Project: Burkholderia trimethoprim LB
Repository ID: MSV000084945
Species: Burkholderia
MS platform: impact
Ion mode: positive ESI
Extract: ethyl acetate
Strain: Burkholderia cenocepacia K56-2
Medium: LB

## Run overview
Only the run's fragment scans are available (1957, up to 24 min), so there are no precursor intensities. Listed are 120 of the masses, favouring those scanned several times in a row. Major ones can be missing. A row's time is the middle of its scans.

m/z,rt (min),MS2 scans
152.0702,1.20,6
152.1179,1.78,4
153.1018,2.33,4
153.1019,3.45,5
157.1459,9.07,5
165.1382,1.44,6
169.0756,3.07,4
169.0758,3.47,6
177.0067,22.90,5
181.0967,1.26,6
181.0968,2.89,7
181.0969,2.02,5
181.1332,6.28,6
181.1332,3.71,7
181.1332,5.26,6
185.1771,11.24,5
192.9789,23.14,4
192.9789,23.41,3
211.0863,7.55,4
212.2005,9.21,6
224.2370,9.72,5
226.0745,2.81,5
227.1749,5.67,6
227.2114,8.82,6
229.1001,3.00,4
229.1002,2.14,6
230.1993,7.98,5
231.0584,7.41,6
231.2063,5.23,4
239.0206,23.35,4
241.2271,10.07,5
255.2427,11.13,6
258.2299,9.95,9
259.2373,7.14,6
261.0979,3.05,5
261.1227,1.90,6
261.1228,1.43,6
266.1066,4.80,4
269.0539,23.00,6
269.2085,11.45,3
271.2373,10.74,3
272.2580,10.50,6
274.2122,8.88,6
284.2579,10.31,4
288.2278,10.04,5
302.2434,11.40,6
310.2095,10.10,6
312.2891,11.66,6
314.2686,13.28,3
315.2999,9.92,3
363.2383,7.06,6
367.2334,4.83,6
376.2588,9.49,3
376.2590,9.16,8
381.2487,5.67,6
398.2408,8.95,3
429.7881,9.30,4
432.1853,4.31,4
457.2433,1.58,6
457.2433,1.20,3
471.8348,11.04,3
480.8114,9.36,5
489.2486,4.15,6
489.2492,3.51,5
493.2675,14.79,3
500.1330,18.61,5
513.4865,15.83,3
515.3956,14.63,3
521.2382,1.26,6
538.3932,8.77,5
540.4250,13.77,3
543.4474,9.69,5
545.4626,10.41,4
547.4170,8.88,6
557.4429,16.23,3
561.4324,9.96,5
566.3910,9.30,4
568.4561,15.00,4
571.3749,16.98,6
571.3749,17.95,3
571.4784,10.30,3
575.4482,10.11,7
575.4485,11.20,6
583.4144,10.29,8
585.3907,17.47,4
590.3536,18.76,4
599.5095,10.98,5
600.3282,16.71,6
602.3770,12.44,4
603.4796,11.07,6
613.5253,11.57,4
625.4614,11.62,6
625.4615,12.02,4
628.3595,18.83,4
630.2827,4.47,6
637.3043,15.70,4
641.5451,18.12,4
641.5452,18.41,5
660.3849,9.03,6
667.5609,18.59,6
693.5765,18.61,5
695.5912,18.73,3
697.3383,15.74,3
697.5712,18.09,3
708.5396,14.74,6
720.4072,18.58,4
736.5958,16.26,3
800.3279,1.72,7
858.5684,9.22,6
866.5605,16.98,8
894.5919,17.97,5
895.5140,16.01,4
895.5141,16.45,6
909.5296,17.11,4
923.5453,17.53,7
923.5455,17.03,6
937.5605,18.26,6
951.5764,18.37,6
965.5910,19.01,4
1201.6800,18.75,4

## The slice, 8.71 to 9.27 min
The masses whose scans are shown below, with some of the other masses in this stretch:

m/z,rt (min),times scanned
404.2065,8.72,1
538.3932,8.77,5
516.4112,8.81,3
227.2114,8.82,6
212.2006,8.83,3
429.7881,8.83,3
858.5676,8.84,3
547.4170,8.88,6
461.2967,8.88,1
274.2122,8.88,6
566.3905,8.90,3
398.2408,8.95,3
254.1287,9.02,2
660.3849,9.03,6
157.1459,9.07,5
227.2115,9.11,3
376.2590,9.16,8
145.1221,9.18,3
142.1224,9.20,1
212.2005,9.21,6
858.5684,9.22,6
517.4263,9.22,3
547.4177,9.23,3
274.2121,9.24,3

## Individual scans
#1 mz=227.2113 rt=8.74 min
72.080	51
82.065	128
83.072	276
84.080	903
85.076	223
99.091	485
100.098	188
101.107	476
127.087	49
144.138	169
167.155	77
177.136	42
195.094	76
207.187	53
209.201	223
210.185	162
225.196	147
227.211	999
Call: Ion C13H27N2O+, likely [M+H]+ of C13H26N2O; structure open.
Chance of each structure for C13H26N2O [M+H]+: 37% N-piperidin-1-yloctanamide, CCCCCCCC(=O)NN1CCCCC1; 63% other
Peaks: 72.080 C4H10N+; 82.065 C5H8N+; 84.080 C5H10N+; 85.076 C4H9N2+; 99.091 C5H11N2+; 101.107 C5H13N2+; 127.087 C6H11N2O+; 144.138 C8H18NO+; 209.201 C13H25N2+; 210.185 C13H24NO+; 227.211 C13H27N2O+ precursor

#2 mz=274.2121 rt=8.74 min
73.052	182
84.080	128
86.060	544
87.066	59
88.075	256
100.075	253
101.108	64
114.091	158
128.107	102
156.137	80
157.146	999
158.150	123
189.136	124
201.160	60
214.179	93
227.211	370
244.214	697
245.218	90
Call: [M+H]+, C13H27N3O3, CCCCCCCC(=O)NCC(C(C)C)[N+]([O-])=NO, Fragin [level 2].
Peaks: 84.080 C5H10N+; 86.060 C4H8NO+; 88.075 C4H10NO+; 100.075 C5H10NO+; 101.108 C5H13N2+; 114.091 C6H12NO+; 128.107 C7H14NO+; 156.137 C9H18NO+ (*CNC(=O)CCCCCCC); 201.160 C10H21N2O2+; 214.179 C12H24NO2+

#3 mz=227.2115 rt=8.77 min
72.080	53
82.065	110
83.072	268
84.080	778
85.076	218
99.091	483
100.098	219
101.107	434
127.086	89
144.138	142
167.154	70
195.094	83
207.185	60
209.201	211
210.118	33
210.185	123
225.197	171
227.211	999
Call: Composition C13H27N2O+; not identified further.
Peaks: 72.080 C4H10N+; 82.065 C5H8N+; 84.080 C5H10N+; 85.076 C4H9N2+; 99.091 C5H11N2+; 101.107 C5H13N2+; 127.086 C6H11N2O+; 144.138 C8H18NO+; 167.154 C10H19N2+; 209.201 C13H25N2+; 210.185 C13H24NO+; 227.211 C13H27N2O+ precursor

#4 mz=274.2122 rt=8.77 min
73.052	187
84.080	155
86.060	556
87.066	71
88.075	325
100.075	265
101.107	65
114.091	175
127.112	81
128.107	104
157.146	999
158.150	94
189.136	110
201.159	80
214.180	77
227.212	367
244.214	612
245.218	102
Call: Level 2: Fragin | C13H27N3O3 | [M+H]+ | CCCCCCCC(=O)NCC(C(C)C)[N+]([O-])=NO.
Peaks: 84.080 C5H10N+; 86.060 C4H8NO+; 88.075 C4H10NO+; 100.075 C5H10NO+; 101.107 C5H13N2+; 114.091 C6H12NO+; 127.112 C8H15O+ (*C(=O)CCCCCCC); 128.107 C7H14NO+; 214.180 C12H24NO2+

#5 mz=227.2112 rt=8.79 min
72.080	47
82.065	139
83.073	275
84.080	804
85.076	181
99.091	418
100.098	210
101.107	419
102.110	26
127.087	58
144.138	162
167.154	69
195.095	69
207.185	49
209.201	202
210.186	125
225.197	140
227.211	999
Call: Composition C13H27N2O+; not identified further.
Peaks: 72.080 C4H10N+; 82.065 C5H8N+; 84.080 C5H10N+; 85.076 C4H9N2+; 99.091 C5H11N2+; 101.107 C5H13N2+; 127.087 C6H11N2O+; 144.138 C8H18NO+; 167.154 C10H19N2+; 209.201 C13H25N2+; 210.186 C13H24NO+; 227.211 C13H27N2O+ precursor

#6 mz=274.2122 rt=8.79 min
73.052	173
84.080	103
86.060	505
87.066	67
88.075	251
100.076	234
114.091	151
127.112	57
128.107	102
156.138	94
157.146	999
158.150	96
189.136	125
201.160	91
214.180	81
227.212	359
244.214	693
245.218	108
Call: Putatively Fragin (C13H27N3O3, [M+H]+): CCCCCCCC(=O)NCC(C(C)C)[N+]([O-])=NO. Compound class: Organic nitrogen compounds / Organonitrogen compounds.
Peaks: 84.080 C5H10N+; 86.060 C4H8NO+; 88.075 C4H10NO+; 100.076 C5H10NO+; 114.091 C6H12NO+; 127.112 C8H15O+ (*C(=O)CCCCCCC); 128.107 C7H14NO+; 156.138 C9H18NO+ (*CNC(=O)CCCCCCC); 201.160 C10H21N2O2+; 214.180 C12H24NO2+

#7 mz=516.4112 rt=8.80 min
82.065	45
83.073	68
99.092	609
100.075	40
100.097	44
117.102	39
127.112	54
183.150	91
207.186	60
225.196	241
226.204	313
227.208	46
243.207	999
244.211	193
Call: Low-mass fragments fit 127.112 C8H15O+, 99.092 C5H11N2+. No confident formula. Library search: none.

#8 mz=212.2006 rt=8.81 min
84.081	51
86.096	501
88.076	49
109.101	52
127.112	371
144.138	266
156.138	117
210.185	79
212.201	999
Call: Ion C13H26NO+, likely [M+H]+ of C13H25NO; structure open.
Chance of each structure for C13H25NO [M+H]+: 12% C=CCCCNC(=O)CCCCCCC (in silico); 4% 1-(2-methylpyrrolidin-1-yl)octan-1-one, CCCCCCCC(=O)N1CCCC1C; 84% other
Peaks: 84.081 C5H10N+; 86.096 C5H12N+; 88.076 C4H10NO+; 109.101 C8H13+; 127.112 C8H15O+; 144.138 C8H18NO+; 156.138 C9H18NO+; 212.201 C13H26NO+ precursor

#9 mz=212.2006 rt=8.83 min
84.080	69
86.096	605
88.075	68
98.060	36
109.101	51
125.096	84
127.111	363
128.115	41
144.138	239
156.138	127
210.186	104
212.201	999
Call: Ion C13H26NO+, likely [M+H]+ of C13H25NO; structure open.
Chance of each structure for C13H25NO [M+H]+: 12% C=CCCCNC(=O)CCCCCCC (in silico); 4% 1-(2-methylpyrrolidin-1-yl)octan-1-one, CCCCCCCC(=O)N1CCCC1C; 84% other
Peaks: 84.080 C5H10N+; 86.096 C5H12N+; 88.075 C4H10NO+; 98.060 C5H8NO+; 109.101 C8H13+; 125.096 C8H13O+; 127.111 C8H15O+; 144.138 C8H18NO+; 156.138 C9H18NO+; 212.201 C13H26NO+ precursor

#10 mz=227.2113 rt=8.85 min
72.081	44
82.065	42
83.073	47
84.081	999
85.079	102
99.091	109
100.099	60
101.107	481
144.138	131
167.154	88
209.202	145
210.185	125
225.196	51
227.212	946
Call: Composition C13H27N2O+; not identified further.
Peaks: 72.081 C4H10N+; 82.065 C5H8N+; 84.081 C5H10N+; 99.091 C5H11N2+; 101.107 C5H13N2+; 144.138 C8H18NO+; 167.154 C10H19N2+; 209.202 C13H25N2+; 210.185 C13H24NO+; 227.212 C13H27N2O+ precursor

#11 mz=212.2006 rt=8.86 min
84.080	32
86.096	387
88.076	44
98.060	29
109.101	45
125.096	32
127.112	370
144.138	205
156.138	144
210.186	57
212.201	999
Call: Ion C13H26NO+, likely [M+H]+ of C13H25NO; structure open.
Chance of each structure for C13H25NO [M+H]+: 12% C=CCCCNC(=O)CCCCCCC (in silico); 4% 1-(2-methylpyrrolidin-1-yl)octan-1-one, CCCCCCCC(=O)N1CCCC1C; 84% other
Peaks: 84.080 C5H10N+; 86.096 C5H12N+; 88.076 C4H10NO+; 98.060 C5H8NO+; 109.101 C8H13+; 125.096 C8H13O+; 127.112 C8H15O+; 144.138 C8H18NO+; 156.138 C9H18NO+; 212.201 C13H26NO+ precursor

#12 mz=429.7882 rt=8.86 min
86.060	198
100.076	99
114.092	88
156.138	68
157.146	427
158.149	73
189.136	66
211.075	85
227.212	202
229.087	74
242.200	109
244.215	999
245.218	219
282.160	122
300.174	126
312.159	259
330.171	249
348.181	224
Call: Low-mass fragments fit 156.138 C9H18NO+, 114.092 C6H12NO+, 100.076 C5H10NO+, 86.060 C4H8NO+. No confident formula. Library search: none.

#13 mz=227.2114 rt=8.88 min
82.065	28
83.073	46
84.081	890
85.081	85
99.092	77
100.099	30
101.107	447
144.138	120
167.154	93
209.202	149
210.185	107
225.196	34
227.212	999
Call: Composition C13H27N2O+; not identified further.
Peaks: 84.081 C5H10N+; 99.092 C5H11N2+; 101.107 C5H13N2+; 144.138 C8H18NO+; 167.154 C10H19N2+; 209.202 C13H25N2+; 210.185 C13H24NO+; 227.212 C13H27N2O+ precursor

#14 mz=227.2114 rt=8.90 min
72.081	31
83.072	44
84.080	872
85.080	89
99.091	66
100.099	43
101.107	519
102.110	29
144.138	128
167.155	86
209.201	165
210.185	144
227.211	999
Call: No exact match. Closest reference: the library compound, CCCCCCCC(=O)NCCCCCN ([M+H]+ 229.2274), shifted by -2.0157 (-H2). Formula C13H26N2O, [M+H]+. The scaffold is a hypothesis.
Peaks: 84.080 C5H10N+; 101.107 C5H13N2+; 144.138 C8H18NO+; 210.185 C13H24NO+; 227.211 C13H27N2O+ precursor

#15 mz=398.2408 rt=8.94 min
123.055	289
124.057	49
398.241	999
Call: Tentatively CC(C)(C)C(=O)Nc1cc(NC(=O)C(C)(C)C)cc(NC(=O)C(C)(C)C)c1 (C21H33N3O3, [M+Na]+). Class: Benzene and substituted derivatives. Another ion of the same compound would help confirm this.
Peaks: 123.055 C6H7N2O+; 398.241 C21H33N3NaO3+ precursor

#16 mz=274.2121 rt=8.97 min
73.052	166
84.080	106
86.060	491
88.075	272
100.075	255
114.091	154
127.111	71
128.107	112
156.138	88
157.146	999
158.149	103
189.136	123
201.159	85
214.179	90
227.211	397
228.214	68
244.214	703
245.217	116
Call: Neutral formula C13H27N3O3 ([M+H]+); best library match Fragin, SMILES CCCCCCCC(=O)NCC(C(C)C)[N+]([O-])=NO. Compound class: Organic nitrogen compounds / Organonitrogen compounds.
Peaks: 84.080 C5H10N+; 86.060 C4H8NO+; 88.075 C4H10NO+; 100.075 C5H10NO+; 114.091 C6H12NO+; 127.111 C8H15O+ (*C(=O)CCCCCCC); 128.107 C7H14NO+; 156.138 C9H18NO+ (*CNC(=O)CCCCCCC); 201.159 C10H21N2O2+; 214.179 C12H24NO2+

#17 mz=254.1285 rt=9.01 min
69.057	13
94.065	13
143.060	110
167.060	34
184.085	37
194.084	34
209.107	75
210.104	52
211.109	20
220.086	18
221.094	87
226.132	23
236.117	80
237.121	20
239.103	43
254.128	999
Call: Ion C15H16N3O+, likely [M+H]+ of C15H15N3O; structure open.
Peaks: 94.065 C6H8N+; 143.060 C9H7N2+; 167.060 C11H7N2+; 194.084 C13H10N2+•; 209.107 C14H13N2+; 220.086 C14H10N3+; 221.094 C14H11N3+•; 236.117 C15H14N3+; 254.128 C15H16N3O+ precursor

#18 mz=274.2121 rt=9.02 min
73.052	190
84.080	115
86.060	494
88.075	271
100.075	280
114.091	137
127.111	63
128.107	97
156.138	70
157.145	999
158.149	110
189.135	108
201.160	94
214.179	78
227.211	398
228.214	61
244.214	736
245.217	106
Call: Putatively Fragin (C13H27N3O3, [M+H]+): CCCCCCCC(=O)NCC(C(C)C)[N+]([O-])=NO.
Peaks: 84.080 C5H10N+; 86.060 C4H8NO+; 88.075 C4H10NO+; 100.075 C5H10NO+; 114.091 C6H12NO+; 127.111 C8H15O+ (*C(=O)CCCCCCC); 128.107 C7H14NO+; 156.138 C9H18NO+ (*CNC(=O)CCCCCCC); 201.160 C10H21N2O2+; 214.179 C12H24NO2+

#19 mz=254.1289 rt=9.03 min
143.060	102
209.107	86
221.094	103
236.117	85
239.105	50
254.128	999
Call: Ion C15H16N3O+, likely [M+H]+ of C15H15N3O; structure open.
Peaks: 143.060 C9H7N2+; 209.107 C14H13N2+; 221.094 C14H11N3+•; 239.105 C14H13N3O+•; 254.128 C15H16N3O+ precursor

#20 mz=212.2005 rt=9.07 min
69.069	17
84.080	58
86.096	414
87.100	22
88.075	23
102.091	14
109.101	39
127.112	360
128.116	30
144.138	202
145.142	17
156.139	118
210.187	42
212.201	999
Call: Ion C13H26NO+, likely [M+H]+ of C13H25NO; structure open.
Chance of each structure for C13H25NO [M+H]+: 12% C=CCCCNC(=O)CCCCCCC (in silico); 4% 1-(2-methylpyrrolidin-1-yl)octan-1-one, CCCCCCCC(=O)N1CCCC1C; 84% other
Peaks: 69.069 C5H9+; 84.080 C5H10N+; 86.096 C5H12N+; 88.075 C4H10NO+; 109.101 C8H13+; 127.112 C8H15O+; 144.138 C8H18NO+; 156.139 C9H18NO+; 212.201 C13H26NO+ precursor

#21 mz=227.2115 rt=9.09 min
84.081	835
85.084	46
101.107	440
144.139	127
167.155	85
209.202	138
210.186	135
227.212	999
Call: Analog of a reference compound (CCCCCCCC(=O)NCCCCCN); mass difference -2.0157, -H2. Ion C13H27N2O+, neutral C13H26N2O. Suggests two fewer hydrogens (one more ring or double bond). The scaffold is a hypothesis.
Peaks: 84.081 C5H10N+; 101.107 C5H13N2+; 144.139 C8H18NO+; 210.186 C13H24NO+; 227.212 C13H27N2O+ precursor

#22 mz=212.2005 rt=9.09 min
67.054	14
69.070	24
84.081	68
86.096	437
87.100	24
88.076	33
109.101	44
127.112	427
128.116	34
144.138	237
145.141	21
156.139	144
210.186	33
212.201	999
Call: Ion C13H26NO+, likely [M+H]+ of C13H25NO; structure open.
Chance of each structure for C13H25NO [M+H]+: 12% C=CCCCNC(=O)CCCCCCC (in silico); 4% 1-(2-methylpyrrolidin-1-yl)octan-1-one, CCCCCCCC(=O)N1CCCC1C; 84% other
Peaks: 69.070 C5H9+; 84.081 C5H10N+; 86.096 C5H12N+; 88.076 C4H10NO+; 109.101 C8H13+; 127.112 C8H15O+; 144.138 C8H18NO+; 156.139 C9H18NO+; 212.201 C13H26NO+ precursor

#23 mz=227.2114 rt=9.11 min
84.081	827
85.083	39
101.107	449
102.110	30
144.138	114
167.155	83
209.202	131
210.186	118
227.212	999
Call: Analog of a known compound (CCCCCCCC(=O)NCCCCCN); mass difference -2.0157, -H2. Likely C13H26N2O, observed as [M+H]+. Likely change: two fewer hydrogens (one more ring or double bond). The link is tentative.
Peaks: 84.081 C5H10N+; 101.107 C5H13N2+; 144.138 C8H18NO+; 210.186 C13H24NO+; 227.212 C13H27N2O+ precursor

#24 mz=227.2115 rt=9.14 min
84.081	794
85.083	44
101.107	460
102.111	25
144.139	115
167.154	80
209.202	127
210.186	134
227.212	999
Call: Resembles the [M+H]+ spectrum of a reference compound (CCCCCCCC(=O)NCCCCCN, m/z 229.2274); the precursor differs by -H2. Formula C13H26N2O, [M+H]+. Reads as two fewer hydrogens (one more ring or double bond). The formula is firmer than the structure.
Peaks: 84.081 C5H10N+; 101.107 C5H13N2+; 144.139 C8H18NO+; 210.186 C13H24NO+; 227.212 C13H27N2O+ precursor

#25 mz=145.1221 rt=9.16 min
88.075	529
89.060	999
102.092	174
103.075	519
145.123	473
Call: Ion C8H17O2+, likely [M+H]+ of C8H16O2; structure open.
Chance of each structure for C8H16O2 [M+H]+: 45% octanoate, CCCCCCCC(=O)O; 19% Methyl heptanoate, CCCCCCC(=O)OC; 5% 6-Methylheptanoic acid, CC(C)CCCCC(=O)O; 4% 3R-Methylheptanoic acid, CCCCC(C)CC(=O)O; 4% 5-Methylheptanoic acid, CCC(C)CCCC(=O)O; 23% other
Peaks: 103.075 C5H11O2+; 145.123 C8H17O2+ precursor

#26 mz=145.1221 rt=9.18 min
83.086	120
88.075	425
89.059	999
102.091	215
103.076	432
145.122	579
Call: Ion C8H17O2+, likely [M+H]+ of C8H16O2; structure open.
Chance of each structure for C8H16O2 [M+H]+: 44% octanoate, CCCCCCCC(=O)O; 16% Methyl heptanoate, CCCCCCC(=O)OC; 5% 6-Methylheptanoic acid, CC(C)CCCCC(=O)O; 5% 2-Methylheptanoic acid, CCCCCC(C)C(=O)O; 4% 5-Methylheptanoic acid, CCC(C)CCCC(=O)O; 26% other
Peaks: 83.086 C6H11+; 103.076 C5H11O2+; 145.122 C8H17O2+ precursor

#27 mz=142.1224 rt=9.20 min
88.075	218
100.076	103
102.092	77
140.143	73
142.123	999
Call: Ion C8H16NO+, likely [M+H]+ of C8H15NO; structure open.
Chance of each structure for C8H15NO [M+H]+: 26% N-(cyclopropylmethyl)butanamide, CCCC(=O)NCC1CC1; 15% N-(cyclopropylmethyl)-2-methylpropanamide, CC(C)C(=O)NCC1CC1; 5% 4-(cyclopropylmethyl)morpholine, C1CN(CC2CC2)CCO1; 54% other
Peaks: 88.075 C4H10NO+; 100.076 C5H10NO+; 102.092 C5H12NO+; 142.123 C8H16NO+ precursor

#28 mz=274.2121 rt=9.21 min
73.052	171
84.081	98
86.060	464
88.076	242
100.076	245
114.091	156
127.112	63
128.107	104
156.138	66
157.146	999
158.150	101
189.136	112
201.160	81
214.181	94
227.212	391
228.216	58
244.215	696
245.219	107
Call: Fragin, C13H27N3O3, [M+H]+, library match (level 2). SMILES C(CCCC)CCC(=O)NCC(C(C)C)[N+]([O-])=NO.
Peaks: 84.081 C5H10N+; 86.060 C4H8NO+; 88.076 C4H10NO+; 100.076 C5H10NO+; 114.091 C6H12NO+; 127.112 C8H15O+ (*C(=O)CCCCCCC); 128.107 C7H14NO+; 156.138 C9H18NO+ (*CNC(=O)CCCCCCC); 201.160 C10H21N2O2+; 214.181 C12H24NO2+

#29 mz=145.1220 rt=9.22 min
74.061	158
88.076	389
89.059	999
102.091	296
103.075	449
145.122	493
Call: Ion C8H17O2+, likely [M+H]+ of C8H16O2; structure open.
Chance of each structure for C8H16O2 [M+H]+: 45% octanoate, CCCCCCCC(=O)O; 19% Methyl heptanoate, CCCCCCC(=O)OC; 5% 6-Methylheptanoic acid, CC(C)CCCCC(=O)O; 4% 3R-Methylheptanoic acid, CCCCC(C)CC(=O)O; 4% 5-Methylheptanoic acid, CCC(C)CCCC(=O)O; 23% other
Peaks: 103.075 C5H11O2+; 145.122 C8H17O2+ precursor

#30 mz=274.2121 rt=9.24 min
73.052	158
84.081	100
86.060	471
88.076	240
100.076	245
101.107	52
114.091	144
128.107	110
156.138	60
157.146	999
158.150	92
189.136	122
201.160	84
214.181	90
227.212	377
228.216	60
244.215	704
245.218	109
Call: [M+H]+, C13H27N3O3, CCCCCCCC(=O)NCC(C(C)C)[N+]([O-])=NO, Fragin [level 2]. Compound class: Organonitrogen compounds.
Peaks: 84.081 C5H10N+; 86.060 C4H8NO+; 88.076 C4H10NO+; 100.076 C5H10NO+; 101.107 C5H13N2+; 114.091 C6H12NO+; 128.107 C7H14NO+; 156.138 C9H18NO+ (*CNC(=O)CCCCCCC); 201.160 C10H21N2O2+; 214.181 C12H24NO2+

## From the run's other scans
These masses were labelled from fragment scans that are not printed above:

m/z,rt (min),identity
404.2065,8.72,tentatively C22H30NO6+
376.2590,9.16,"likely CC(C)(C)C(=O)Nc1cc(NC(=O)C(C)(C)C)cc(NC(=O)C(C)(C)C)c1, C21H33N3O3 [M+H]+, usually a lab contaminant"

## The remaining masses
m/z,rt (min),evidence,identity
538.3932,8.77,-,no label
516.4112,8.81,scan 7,no label
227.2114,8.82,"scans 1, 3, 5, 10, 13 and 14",probably C13H26N2O [M+H]+
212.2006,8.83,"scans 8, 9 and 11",probably C13H25NO [M+H]+
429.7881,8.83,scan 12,no label
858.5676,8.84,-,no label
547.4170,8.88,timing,probably [2M+H]+ of the molecule that gives 274.2122 (putatively Fragin)
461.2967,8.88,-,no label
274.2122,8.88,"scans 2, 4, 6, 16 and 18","putatively Fragin, C13H27N3O3 [M+H]+"
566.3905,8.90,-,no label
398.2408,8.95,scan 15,"tentatively CC(C)(C)C(=O)Nc1cc(NC(=O)C(C)(C)C)cc(NC(=O)C(C)(C)C)c1, C21H33N3O3 [M+Na]+, usually a lab contaminant"
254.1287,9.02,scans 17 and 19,probably C15H15N3O [M+H]+
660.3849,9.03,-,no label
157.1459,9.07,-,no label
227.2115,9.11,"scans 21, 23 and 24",probably C13H26N2O [M+H]+
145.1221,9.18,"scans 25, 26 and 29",probably C8H16O2 [M+H]+
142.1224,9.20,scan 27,probably C8H15NO [M+H]+
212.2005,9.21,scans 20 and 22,probably C13H25NO [M+H]+
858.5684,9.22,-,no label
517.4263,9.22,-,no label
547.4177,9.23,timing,probably [2M+H]+ of the molecule that gives 274.2121 (putatively Fragin)
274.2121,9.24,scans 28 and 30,"putatively Fragin, C13H27N3O3 [M+H]+"

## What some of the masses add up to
- At 8.88 min, 2 masses probably come from one molecule, putatively Fragin (C13H27N3O3): 274.2122 [M+H]+ and 547.4170 [2M+H]+.
- At 9.24 min, 2 masses probably come from one molecule, putatively Fragin (C13H27N3O3): 274.2121 [M+H]+ and 547.4177 [2M+H]+.